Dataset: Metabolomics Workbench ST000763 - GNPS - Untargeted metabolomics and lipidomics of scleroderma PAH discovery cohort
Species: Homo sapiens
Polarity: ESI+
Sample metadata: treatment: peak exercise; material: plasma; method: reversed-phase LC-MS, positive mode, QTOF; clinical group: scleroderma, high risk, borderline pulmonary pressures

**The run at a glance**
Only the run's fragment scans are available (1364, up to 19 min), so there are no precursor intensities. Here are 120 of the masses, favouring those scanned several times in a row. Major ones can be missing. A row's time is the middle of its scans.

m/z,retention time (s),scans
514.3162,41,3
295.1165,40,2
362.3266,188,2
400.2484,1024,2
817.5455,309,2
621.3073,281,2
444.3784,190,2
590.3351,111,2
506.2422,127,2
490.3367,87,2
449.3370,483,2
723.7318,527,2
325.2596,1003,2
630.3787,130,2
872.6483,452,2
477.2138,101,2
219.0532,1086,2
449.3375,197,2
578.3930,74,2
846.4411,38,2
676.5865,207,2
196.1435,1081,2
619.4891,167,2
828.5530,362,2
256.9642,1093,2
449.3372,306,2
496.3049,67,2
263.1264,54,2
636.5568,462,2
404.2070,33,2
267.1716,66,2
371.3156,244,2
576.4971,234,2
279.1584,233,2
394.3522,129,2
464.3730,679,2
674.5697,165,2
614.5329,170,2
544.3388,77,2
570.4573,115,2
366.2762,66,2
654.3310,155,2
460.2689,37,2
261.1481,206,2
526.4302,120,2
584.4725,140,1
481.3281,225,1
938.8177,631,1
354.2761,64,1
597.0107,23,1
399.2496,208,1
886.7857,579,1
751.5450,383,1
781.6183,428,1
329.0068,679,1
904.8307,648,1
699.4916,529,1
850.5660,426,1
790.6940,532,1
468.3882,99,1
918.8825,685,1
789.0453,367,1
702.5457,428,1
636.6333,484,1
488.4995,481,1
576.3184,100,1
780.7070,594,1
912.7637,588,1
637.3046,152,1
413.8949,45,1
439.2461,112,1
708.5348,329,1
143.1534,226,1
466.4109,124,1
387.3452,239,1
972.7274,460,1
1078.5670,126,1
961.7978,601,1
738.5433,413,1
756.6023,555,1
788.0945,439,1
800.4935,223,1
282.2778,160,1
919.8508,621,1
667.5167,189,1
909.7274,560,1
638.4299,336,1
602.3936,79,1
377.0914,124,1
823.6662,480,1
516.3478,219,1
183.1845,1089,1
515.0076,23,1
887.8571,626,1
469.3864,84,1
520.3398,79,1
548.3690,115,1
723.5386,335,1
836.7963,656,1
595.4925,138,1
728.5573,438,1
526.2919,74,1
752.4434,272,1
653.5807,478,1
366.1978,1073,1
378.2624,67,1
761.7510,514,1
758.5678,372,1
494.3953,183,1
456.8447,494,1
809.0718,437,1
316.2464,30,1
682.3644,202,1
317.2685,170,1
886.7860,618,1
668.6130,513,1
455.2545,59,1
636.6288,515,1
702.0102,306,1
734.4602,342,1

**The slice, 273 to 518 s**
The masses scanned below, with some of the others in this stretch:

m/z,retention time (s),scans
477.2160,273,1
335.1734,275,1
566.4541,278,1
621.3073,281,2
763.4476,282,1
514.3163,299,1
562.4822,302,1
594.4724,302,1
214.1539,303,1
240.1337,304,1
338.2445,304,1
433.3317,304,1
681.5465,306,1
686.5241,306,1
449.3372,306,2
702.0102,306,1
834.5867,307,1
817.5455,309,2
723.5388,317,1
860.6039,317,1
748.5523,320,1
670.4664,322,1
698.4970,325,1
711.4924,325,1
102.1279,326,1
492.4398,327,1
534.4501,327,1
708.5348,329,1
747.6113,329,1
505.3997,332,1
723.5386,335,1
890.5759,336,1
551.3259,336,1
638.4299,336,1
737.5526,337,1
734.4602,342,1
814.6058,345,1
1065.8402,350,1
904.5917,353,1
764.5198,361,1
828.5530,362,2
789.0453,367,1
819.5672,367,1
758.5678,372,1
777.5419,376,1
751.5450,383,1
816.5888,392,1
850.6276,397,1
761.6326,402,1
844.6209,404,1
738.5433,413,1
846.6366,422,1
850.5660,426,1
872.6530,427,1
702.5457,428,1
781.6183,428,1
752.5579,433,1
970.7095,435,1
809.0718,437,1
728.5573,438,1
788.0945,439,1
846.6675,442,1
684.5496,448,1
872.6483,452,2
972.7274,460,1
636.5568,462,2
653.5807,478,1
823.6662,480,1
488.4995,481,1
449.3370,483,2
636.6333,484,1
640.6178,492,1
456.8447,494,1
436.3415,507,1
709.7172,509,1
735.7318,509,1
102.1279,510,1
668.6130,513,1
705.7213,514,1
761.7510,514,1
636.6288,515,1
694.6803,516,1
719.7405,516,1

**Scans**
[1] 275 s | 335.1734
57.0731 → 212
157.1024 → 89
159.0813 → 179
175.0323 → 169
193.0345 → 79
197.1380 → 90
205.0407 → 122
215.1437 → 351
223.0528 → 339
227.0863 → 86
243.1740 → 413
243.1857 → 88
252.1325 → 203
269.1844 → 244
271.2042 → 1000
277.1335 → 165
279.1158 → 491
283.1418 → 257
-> Small ions: 157.1024 C12H13+. Formula: undetermined. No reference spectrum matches.

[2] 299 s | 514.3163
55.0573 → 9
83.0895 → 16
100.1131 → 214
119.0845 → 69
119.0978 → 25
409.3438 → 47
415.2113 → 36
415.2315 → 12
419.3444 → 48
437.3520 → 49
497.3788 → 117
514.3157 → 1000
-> Ion formula probably C30H44NO6+. A better scan would help confirm this.

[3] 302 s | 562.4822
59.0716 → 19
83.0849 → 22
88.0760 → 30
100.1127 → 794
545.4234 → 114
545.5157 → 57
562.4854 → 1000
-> Small ions: 100.1127 C6H14N+. Ranked ion formulas (unconfirmed): C35H64NO4+, score 0.58. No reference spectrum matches.

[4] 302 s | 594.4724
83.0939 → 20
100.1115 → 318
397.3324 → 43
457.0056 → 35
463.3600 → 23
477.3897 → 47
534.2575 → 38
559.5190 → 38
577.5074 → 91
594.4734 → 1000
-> Small ions: 100.1115 C6H14N+. Ranked ion formulas (unconfirmed): C35H64NO6+, score 0.39. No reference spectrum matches.

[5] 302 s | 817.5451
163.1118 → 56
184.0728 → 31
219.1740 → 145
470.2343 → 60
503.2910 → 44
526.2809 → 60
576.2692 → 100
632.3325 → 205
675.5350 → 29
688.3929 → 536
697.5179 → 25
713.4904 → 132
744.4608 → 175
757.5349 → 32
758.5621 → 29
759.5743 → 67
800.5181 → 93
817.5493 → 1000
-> Ion formula probably C48H73N4O7+. A better scan would help confirm this.
Peak assignments: m/z 163.1118 C11H15O+; m/z 219.1740 C15H23O+; m/z 470.2343 C30H32NO4+; m/z 503.2910 C31H39N2O4+; m/z 526.2809 C30H40NO7+; m/z 576.2692 C32H38N3O7+; m/z 632.3325 C36H46N3O7+; m/z 688.3929 C40H54N3O7+; m/z 744.4608 C44H62N3O7+; m/z 800.5181 C48H70N3O7+; m/z 817.5493 C48H73N4O7+ precursor

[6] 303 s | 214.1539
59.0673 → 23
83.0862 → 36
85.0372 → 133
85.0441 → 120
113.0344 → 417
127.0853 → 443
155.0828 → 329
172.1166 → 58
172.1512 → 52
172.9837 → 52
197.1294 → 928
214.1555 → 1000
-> Ion formula probably C10H20N3O2+.
Peak assignments: m/z 113.0344 C4H5N2O2+; m/z 155.0828 C7H11N2O2+; m/z 197.1294 C10H17N2O2+; m/z 214.1555 C10H20N3O2+ precursor

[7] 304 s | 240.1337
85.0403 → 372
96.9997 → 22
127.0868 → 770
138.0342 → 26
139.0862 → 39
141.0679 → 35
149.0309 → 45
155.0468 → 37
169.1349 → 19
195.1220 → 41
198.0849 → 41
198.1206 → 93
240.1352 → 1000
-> Ion formula probably C11H18N3O3+.
Peak assignments: m/z 85.0403 C3H5N2O+; m/z 127.0868 C6H11N2O+; m/z 139.0862 C7H11N2O+; m/z 240.1352 C11H18N3O3+ precursor

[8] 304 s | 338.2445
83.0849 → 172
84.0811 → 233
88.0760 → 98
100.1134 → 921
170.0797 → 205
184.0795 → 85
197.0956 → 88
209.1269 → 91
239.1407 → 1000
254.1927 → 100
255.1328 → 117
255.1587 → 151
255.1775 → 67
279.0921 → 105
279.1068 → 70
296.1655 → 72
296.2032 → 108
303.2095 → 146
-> Precursor loses H2O + NH3 to 303.2095. Small ions: 88.0760 C4H10NO+, 84.0811 C5H10N+, 83.0849 C6H11+. Formula: undetermined. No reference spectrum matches.

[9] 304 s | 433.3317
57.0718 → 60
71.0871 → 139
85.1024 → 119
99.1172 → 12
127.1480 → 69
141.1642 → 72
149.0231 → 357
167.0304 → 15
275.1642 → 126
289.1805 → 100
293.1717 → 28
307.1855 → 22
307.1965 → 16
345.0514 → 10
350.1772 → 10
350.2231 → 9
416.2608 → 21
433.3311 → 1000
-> Ion C27H45O4+, likely [M+H]+ of C27H44O4; structure open. Class: Benzene and substituted derivatives. A better scan would help confirm this.
Candidates for C27H44O4 [M+H]+, with the chance of each: 2-O-decyl 1-O-nonyl benzene-1,2-dicarboxylate, CCCCCCCCCCOC(=O)c1ccccc1C(=O)OCCCCCCCCC (13%); none of these (87%)
Peak assignments: m/z 127.1480 C9H19+; m/z 141.1642 C10H21+; m/z 149.0231 C8H5O3+; m/z 275.1642 C17H23O3+; m/z 289.1805 C18H25O3+; m/z 433.3311 C27H45O4+ precursor

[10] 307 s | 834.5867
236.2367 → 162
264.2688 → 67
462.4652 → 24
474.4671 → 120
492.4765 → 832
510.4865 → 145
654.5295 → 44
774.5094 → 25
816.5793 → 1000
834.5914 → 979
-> Ion formula C44H84NO13+; adduct and structure open. Class: Sphingolipids.
Peak assignments: m/z 236.2367 C16H30N+; m/z 264.2688 C18H34N+; m/z 474.4671 C32H60NO+; m/z 492.4765 C32H62NO2+; m/z 510.4865 C32H64NO3+; m/z 654.5295 C38H72NO7+; m/z 834.5914 C44H84NO13+ precursor

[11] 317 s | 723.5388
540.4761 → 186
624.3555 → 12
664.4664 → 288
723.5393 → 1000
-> Tentatively the lipid SM 34:2;O2 (C39H77N2O6P, [M+Na]+).
Peak assignments: m/z 664.4664 C36H68NNaO6P+; m/z 723.5393 C39H77N2NaO6P+ precursor

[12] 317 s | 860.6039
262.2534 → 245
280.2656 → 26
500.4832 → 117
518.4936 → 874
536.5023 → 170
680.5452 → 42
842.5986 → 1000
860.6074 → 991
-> Tentatively the lipid Hex2Cer 34:2;O2 (C46H85NO13, [M+H]+).
Peak assignments: m/z 262.2534 C18H32N+; m/z 500.4832 C34H62NO+; m/z 518.4936 C34H64NO2+; m/z 536.5023 C34H66NO3+; m/z 680.5452 C40H74NO7+; m/z 842.5986 C46H84NO12+; m/z 860.6074 C46H86NO13+ precursor

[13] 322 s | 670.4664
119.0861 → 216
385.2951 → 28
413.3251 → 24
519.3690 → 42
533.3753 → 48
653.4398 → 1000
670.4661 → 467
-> Ion C40H64NO7+, likely [M+NH4]+ of C40H60O7; structure open.
Peak assignments: m/z 119.0861 C9H11+; m/z 519.3690 C31H51O6+; m/z 653.4398 C40H61O7+; m/z 670.4661 C40H64NO7+ precursor

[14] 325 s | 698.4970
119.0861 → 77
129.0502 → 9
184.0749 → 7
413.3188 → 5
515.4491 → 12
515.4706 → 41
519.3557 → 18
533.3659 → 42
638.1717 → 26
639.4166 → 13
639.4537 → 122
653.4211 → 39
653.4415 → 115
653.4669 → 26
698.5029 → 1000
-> Precursor loses C2H7N to 653.4415. Small ions: 119.0861 C9H11+. Formula: undetermined. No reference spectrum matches.

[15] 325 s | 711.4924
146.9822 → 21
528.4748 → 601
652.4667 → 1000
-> Ion formula probably C42H67N2O7+. Another ion of the same compound would help confirm this.

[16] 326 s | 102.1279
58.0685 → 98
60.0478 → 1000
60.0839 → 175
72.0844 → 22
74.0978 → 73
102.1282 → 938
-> Ion formula probably C6H16N+. Much of the strong signal is not assigned to this ion.

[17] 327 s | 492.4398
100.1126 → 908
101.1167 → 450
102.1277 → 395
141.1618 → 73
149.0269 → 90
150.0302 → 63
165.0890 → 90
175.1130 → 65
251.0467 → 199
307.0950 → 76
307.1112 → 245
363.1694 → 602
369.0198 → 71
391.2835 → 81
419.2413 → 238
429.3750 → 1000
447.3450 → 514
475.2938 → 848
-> Ion formula probably C31H58NO3+. A better scan would help confirm this.

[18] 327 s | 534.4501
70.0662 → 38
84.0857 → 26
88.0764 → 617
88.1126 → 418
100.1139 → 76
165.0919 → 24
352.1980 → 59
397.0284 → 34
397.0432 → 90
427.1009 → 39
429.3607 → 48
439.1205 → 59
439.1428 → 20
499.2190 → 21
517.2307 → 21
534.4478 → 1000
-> Small ions: 88.1126 C5H14N+, 88.0764 C4H10NO+, 70.0662 C4H8N+. Ranked ion formulas (unconfirmed): C33H60NO4+, score 0.42. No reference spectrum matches.

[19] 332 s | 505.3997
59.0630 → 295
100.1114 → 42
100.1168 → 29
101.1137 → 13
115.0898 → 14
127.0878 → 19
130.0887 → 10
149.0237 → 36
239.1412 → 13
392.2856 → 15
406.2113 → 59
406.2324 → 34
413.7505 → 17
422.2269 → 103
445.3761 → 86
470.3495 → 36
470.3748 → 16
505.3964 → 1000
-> Small ions: 127.0878 C6H11N2O+, 100.1114 C6H14N+. Formula: undetermined. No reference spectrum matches.

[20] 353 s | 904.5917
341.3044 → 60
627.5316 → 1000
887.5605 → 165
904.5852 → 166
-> Ion formula probably C47H87NO13P+. Another ion of the same compound would help confirm this.

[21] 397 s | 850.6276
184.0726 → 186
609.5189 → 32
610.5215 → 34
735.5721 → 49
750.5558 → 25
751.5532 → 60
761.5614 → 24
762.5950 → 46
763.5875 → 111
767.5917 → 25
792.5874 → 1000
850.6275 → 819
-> Ion formula probably C49H89NO8P+.
Peak assignments: m/z 184.0726 C5H15NO4P+; m/z 735.5721 C44H80O6P+; m/z 792.5874 C46H83NO7P+; m/z 850.6275 C49H89NO8P+ precursor

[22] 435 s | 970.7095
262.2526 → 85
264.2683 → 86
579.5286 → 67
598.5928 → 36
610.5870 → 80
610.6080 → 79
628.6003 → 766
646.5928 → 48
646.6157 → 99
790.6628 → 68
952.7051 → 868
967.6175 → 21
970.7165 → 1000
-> Tentatively the lipid Hex2Cer 42:3;O2 (C54H99NO13, [M+H]+).
Peak assignments: m/z 262.2526 C18H32N+; m/z 264.2683 C18H34N+; m/z 598.5928 C41H76NO+; m/z 646.6157 C42H80NO3+; m/z 952.7051 C54H98NO12+; m/z 970.7165 C54H100NO13+ precursor

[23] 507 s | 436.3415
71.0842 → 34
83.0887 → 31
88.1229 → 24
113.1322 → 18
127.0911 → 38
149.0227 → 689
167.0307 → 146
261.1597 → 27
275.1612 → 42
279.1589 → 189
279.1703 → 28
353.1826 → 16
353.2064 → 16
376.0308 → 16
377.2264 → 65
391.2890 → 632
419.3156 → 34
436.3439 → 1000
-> Ion C26H46NO4+, likely [M+NH4]+ of C26H42O4; structure open. Class: Benzene and substituted derivatives. A better scan would help confirm this.
Peak assignments: m/z 149.0227 C8H5O3+; m/z 279.1589 C16H23O4+; m/z 419.3156 C26H43O4+; m/z 436.3439 C26H46NO4+ precursor

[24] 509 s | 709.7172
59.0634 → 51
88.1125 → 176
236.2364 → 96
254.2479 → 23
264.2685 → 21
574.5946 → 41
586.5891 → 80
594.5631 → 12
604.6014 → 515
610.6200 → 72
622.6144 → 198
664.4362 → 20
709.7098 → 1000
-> Small ions: 88.1125 C5H14N+. Ranked ion formulas (unconfirmed): C45H93N2O3+, score 0.23. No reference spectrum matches.

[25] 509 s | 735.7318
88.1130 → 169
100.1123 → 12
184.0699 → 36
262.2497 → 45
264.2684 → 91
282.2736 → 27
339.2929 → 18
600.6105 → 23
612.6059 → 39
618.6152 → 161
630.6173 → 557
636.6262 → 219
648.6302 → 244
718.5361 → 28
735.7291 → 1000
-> Small ions: 88.1130 C5H14N+. Ranked ion formulas (unconfirmed): C47H95N2O3+, score 0.17. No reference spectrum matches.

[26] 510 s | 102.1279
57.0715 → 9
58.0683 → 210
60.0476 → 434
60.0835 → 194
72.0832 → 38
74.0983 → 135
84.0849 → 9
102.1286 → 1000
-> Ion formula probably C6H16N+.

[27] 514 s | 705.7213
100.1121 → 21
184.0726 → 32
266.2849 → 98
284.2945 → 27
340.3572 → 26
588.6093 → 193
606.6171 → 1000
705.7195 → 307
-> Ranked ion formulas (unconfirmed): C46H93N2O2+, score 0.50. The first would be C46H92N2O2 as [M+H]+. Assuming C46H93N2O2+: fragments: 606.6171 C40H80NO2+, 588.6093 C40H78NO+, 266.2849 C18H36N+. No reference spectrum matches.

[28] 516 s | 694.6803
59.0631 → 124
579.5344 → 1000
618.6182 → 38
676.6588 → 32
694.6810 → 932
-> Likely inorganic or metal-containing ion.

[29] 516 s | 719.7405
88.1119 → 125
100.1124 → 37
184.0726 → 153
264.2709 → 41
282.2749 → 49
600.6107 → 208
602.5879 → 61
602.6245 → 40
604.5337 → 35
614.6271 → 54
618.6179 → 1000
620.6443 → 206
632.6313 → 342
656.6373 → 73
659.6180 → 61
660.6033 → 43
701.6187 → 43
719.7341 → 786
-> Small ions: 88.1119 C5H14N+. Ranked ion formulas (unconfirmed): C47H95N2O2+, score 0.27. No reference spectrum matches.

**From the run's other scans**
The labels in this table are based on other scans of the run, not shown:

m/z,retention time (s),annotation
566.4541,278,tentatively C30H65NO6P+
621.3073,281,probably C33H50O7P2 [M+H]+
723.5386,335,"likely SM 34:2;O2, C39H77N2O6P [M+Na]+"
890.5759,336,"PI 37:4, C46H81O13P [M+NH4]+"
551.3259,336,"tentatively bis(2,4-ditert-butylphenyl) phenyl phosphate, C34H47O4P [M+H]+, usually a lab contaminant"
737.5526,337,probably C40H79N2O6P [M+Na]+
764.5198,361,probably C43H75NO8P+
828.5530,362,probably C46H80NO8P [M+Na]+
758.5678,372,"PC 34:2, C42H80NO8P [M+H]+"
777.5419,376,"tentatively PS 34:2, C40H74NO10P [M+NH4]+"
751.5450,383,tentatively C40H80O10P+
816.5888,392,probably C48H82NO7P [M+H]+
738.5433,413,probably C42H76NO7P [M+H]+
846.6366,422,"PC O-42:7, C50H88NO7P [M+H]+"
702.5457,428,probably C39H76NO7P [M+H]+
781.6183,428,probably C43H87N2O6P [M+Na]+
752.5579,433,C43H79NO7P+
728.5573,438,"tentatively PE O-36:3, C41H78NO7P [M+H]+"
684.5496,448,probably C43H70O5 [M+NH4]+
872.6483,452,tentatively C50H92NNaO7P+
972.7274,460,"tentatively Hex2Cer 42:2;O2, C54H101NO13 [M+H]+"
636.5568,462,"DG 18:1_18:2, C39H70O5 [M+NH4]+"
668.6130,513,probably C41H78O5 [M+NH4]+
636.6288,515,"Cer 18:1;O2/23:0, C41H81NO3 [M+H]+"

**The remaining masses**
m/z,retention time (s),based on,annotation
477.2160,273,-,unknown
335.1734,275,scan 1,unknown
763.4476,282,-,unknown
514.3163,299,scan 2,tentatively C30H44NO6+
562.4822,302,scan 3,unknown
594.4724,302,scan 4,unknown
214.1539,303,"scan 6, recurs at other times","tentatively C10H20N3O2+ (perhaps background, or a peak's tail)"
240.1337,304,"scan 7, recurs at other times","tentatively C11H18N3O3+ (perhaps background, or a peak's tail)"
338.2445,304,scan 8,unknown
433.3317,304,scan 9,probably C27H44O4 [M+H]+
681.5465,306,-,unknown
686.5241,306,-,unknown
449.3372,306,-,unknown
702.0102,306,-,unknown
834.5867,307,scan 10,C44H84NO13+
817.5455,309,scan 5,tentatively C48H73N4O7+
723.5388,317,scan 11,"tentatively SM 34:2;O2, C39H77N2O6P [M+Na]+"
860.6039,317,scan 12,"tentatively Hex2Cer 34:2;O2, C46H85NO13 [M+H]+"
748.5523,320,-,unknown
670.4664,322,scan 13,probably C40H60O7 [M+NH4]+
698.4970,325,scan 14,unknown
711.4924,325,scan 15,tentatively C42H67N2O7+
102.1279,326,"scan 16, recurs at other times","tentatively C6H16N+ (the spectrum may be mixed) (perhaps background, or a peak's tail)"
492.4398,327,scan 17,tentatively C31H58NO3+
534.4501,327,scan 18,unknown
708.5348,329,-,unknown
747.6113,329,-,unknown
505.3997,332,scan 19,unknown
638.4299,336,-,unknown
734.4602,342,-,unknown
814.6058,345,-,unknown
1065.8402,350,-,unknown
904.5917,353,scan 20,tentatively C47H87NO13P+
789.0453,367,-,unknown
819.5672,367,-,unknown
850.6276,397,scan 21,tentatively C49H89NO8P+
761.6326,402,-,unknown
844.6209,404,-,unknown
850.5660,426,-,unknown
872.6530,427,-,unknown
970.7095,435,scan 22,"tentatively Hex2Cer 42:3;O2, C54H99NO13 [M+H]+"
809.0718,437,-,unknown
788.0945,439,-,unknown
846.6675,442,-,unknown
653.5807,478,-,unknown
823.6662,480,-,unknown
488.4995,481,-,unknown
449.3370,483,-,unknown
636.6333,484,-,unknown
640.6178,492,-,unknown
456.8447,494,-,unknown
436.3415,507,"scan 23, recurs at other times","probably C26H42O4 [M+NH4]+ (perhaps background, or a peak's tail)"
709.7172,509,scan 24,unknown
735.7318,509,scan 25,unknown
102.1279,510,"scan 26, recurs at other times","tentatively C6H16N+ (perhaps background, or a peak's tail)"
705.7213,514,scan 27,unknown
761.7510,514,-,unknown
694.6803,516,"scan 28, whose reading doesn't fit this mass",unknown
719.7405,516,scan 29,unknown